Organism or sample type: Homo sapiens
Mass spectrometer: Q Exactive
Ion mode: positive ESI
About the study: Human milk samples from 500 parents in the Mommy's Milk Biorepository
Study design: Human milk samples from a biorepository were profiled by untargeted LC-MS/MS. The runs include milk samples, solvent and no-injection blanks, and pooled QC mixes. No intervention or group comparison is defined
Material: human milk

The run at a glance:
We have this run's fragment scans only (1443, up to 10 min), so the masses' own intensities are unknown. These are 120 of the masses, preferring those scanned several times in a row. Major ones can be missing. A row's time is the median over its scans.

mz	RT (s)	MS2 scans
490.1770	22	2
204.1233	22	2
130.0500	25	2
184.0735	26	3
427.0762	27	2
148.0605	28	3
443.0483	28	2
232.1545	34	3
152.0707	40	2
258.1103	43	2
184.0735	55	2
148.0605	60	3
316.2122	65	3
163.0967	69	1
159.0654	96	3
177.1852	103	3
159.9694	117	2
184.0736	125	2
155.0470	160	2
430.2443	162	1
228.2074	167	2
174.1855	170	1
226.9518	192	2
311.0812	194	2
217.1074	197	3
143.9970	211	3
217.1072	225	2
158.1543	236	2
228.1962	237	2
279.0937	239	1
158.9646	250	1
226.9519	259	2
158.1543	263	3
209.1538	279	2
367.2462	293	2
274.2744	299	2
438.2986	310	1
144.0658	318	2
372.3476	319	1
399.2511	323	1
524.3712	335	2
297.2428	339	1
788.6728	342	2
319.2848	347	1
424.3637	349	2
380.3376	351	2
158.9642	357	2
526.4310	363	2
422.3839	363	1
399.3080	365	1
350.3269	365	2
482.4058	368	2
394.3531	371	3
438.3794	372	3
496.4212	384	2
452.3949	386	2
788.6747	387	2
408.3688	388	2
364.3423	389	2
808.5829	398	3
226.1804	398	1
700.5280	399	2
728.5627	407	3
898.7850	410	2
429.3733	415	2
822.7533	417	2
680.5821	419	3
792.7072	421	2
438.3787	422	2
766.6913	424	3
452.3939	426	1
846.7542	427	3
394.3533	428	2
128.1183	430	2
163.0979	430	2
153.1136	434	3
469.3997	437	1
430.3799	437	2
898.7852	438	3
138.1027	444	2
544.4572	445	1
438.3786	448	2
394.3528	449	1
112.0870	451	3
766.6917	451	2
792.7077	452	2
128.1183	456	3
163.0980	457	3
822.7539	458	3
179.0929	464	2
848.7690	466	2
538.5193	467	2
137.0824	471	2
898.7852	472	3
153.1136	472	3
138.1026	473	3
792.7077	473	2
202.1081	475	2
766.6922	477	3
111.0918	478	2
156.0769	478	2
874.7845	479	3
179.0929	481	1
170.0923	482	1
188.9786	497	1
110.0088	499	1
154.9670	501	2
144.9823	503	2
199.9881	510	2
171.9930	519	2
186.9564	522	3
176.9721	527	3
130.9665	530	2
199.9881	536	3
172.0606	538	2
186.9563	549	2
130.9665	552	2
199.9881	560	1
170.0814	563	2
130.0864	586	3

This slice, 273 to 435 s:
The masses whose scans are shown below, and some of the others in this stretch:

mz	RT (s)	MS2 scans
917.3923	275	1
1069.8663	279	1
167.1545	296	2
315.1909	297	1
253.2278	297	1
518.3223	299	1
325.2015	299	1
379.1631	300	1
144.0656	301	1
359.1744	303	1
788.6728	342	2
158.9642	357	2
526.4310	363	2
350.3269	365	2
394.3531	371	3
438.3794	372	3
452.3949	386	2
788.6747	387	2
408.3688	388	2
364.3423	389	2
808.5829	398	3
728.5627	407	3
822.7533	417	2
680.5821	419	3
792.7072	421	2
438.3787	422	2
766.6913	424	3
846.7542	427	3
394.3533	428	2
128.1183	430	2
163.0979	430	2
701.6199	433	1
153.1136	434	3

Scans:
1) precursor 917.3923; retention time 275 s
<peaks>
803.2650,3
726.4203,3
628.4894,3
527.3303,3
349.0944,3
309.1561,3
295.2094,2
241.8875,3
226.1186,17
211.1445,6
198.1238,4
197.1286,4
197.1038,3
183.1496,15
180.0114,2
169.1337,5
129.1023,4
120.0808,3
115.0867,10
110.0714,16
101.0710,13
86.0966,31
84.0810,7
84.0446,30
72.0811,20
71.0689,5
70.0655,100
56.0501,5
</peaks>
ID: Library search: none. Formula: undetermined. By mass alone: 169.1337 C9H17N2O+, 115.0867 C5H11N2O+, 110.0714 C5H8N3+, 101.0710 C4H9N2O+, 86.0966 C5H12N+, 84.0810 C5H10N+, 84.0446 C4H6NO+, 72.0811 C4H10N+, 70.0655 C4H8N+.

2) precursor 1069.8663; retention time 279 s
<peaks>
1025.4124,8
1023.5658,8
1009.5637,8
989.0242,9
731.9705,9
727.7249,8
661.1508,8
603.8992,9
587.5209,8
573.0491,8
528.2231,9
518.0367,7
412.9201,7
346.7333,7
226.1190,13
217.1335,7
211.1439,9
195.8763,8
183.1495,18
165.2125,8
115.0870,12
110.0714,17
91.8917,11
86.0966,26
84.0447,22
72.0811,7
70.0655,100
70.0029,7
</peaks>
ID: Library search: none. Formula: undetermined. By mass alone: 115.0870 C5H11N2O+, 110.0714 C5H8N3+, 86.0966 C5H12N+, 84.0447 C4H6NO+, 72.0811 C4H10N+, 70.0655 C4H8N+.

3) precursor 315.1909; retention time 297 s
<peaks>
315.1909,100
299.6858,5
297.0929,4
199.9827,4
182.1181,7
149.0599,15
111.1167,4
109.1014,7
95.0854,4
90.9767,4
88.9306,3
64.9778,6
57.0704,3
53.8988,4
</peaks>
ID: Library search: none. Candidate ion formulas, none certain: C15H27N2O5+ 0.14. By mass alone: 111.1167 C8H15+, 109.1014 C8H13+, 95.0854 C7H11+, 57.0704 C4H9+.

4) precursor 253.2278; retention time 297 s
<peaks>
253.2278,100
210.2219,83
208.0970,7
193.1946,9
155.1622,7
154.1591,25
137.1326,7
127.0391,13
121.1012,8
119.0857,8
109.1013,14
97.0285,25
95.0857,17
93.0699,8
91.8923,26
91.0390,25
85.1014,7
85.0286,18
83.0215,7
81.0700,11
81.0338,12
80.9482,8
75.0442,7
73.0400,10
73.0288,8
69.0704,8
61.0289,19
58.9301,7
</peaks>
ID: Tentative composition C15H29N2O+. This spectrum alone may not be enough to confirm it.
Peak assignments: m/z 69.0704 C5H9+; m/z 73.0400 C2H5N2O+; m/z 81.0338 C5H5O+; m/z 81.0700 C6H9+; m/z 85.1014 C6H13+; m/z 93.0699 C7H9+; m/z 95.0857 C7H11+; m/z 109.1013 C8H13+; m/z 119.0857 C9H11+; m/z 121.1012 C9H13+; m/z 137.1326 C10H17+; m/z 154.1591 C10H20N+ (C5H9NO lost); m/z 193.1946 C14H25+ (CH4N2O lost); m/z 210.2219 C14H28N+ (HNCO lost); m/z 253.2278 C15H29N2O+ (precursor)

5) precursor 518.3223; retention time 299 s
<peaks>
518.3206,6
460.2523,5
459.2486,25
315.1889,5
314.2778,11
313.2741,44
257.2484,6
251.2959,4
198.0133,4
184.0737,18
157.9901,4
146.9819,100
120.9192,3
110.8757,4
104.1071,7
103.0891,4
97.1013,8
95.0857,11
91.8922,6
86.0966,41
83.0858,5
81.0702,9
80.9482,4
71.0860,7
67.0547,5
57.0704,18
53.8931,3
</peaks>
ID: Tentatively the lipid LPC 16:0 (C24H50NO7P, [M+Na]+).
Peak assignments: m/z 57.0704 C4H9+; m/z 67.0547 C5H7+; m/z 71.0860 C5H11+; m/z 81.0702 C6H9+; m/z 83.0858 C6H11+; m/z 86.0966 C5H12N+; m/z 95.0857 C7H11+; m/z 97.1013 C7H13+; m/z 104.1071 C5H14NO+; m/z 146.9819 C2H5NaO4P+; m/z 198.0133 C2H10NNaO6P+; m/z 257.2484 C16H33O2+; m/z 313.2741 C19H37O3+; m/z 459.2486 C21H41NaO7P+ (C3H9N lost); m/z 518.3206 C24H50NNaO7P+ (precursor)

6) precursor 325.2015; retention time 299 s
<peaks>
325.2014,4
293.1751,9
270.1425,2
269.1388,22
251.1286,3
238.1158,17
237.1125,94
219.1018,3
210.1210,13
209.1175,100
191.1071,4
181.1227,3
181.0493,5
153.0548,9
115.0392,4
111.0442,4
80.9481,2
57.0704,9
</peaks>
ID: Likely formula C18H28O5 ([M+H]+, ion C18H29O5+).
Peak assignments: m/z 57.0704 C4H9+; m/z 153.0548 C8H9O3+; m/z 181.0493 C9H9O4+; m/z 191.1071 C12H15O2+; m/z 209.1175 C12H17O3+; m/z 237.1125 C13H17O4+ (C5H12O lost); m/z 269.1388 C14H21O5+ (C4H8 lost); m/z 293.1751 C17H25O4+ (CH4O lost); m/z 325.2014 C18H29O5+ (precursor)

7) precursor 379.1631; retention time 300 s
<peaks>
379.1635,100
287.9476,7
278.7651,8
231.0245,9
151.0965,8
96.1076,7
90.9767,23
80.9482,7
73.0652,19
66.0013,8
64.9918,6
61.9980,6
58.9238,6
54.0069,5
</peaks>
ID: Tentative composition C20H24N2NaO4+. A better scan would help confirm this.

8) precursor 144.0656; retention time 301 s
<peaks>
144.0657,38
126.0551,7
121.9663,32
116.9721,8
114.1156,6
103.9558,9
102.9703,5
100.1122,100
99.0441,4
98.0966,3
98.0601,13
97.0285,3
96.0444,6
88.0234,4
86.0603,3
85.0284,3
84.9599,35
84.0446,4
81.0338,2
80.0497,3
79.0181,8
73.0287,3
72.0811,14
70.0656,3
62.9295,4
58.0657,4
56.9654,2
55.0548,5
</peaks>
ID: Ion formula C6H10NO3+; adduct and structure open. This ion alone may not settle the call. Some main peaks are unassigned, so the spectrum may be mixed.

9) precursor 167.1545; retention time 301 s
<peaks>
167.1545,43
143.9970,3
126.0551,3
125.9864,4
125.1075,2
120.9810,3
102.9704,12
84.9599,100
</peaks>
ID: Tentative composition C10H19N2+. May be an in-source fragment. Some main peaks are unassigned, so the spectrum may be mixed.

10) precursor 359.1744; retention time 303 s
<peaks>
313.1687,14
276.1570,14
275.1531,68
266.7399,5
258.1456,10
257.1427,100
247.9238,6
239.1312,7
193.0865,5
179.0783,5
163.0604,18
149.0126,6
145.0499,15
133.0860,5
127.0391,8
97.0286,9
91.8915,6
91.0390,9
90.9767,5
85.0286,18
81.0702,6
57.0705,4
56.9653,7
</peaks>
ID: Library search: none. Formula: undetermined. Mass differences fit CH2O2 to 313.1687. By mass alone: 145.0499 C6H9O4+, 127.0391 C6H7O3+, 97.0286 C5H5O2+, 91.0390 C3H7O3+, 85.0286 C4H5O2+, 81.0702 C6H9+.

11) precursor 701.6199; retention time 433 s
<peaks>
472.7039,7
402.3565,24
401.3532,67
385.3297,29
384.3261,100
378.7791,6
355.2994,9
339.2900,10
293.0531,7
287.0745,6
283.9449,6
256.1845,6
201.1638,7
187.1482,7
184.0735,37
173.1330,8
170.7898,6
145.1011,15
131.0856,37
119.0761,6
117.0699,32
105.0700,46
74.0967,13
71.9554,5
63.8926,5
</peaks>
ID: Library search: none. Candidate ion formulas, none certain: C44H81N2O4+ 0.73. Assuming C44H81N2O4+: fragments: 401.3532 C26H45N2O+, 384.3261 C26H42NO+, 355.2994 C25H39O+, 339.2900 C21H39O3+, 201.1638 C15H21+, 187.1482 C14H19+, 173.1330 C13H17+, 145.1011 C11H13+, 131.0856 C10H11+, 117.0699 C9H9+, 105.0700 C8H9+, 74.0967 C4H12N+.

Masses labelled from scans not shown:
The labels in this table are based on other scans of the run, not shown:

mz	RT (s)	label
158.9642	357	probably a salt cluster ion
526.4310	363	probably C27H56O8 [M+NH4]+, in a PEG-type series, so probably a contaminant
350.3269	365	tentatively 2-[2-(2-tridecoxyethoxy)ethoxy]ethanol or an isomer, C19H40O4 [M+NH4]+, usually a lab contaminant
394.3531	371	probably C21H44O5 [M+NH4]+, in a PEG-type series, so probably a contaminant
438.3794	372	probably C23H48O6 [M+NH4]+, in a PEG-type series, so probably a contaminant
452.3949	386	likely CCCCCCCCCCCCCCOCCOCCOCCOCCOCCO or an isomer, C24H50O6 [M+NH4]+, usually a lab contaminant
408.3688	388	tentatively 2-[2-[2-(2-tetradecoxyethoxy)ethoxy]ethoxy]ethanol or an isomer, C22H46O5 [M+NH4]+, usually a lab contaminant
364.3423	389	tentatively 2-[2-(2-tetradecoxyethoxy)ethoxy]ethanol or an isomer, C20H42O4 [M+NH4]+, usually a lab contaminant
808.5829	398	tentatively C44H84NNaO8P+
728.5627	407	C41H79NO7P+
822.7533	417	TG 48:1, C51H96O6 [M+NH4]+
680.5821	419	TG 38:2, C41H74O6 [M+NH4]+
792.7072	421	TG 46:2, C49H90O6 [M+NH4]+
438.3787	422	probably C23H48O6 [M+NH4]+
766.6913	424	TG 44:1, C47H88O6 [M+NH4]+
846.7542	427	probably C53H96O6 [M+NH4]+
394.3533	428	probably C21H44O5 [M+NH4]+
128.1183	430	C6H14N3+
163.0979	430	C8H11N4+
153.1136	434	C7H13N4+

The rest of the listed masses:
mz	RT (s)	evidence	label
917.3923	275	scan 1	no label
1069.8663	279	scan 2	no label
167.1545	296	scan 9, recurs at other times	tentatively C10H19N2+ (the spectrum may be mixed) (perhaps background, or a peak's tail)
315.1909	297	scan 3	no label
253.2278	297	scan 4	tentatively C15H29N2O+
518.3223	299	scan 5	tentatively LPC 16:0, C24H50NO7P [M+Na]+
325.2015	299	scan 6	probably C18H28O5 [M+H]+
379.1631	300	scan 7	tentatively C20H24N2NaO4+
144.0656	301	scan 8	probably C6H10NO3+ (the spectrum may be mixed)
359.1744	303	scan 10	no label
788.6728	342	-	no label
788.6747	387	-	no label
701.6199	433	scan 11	no label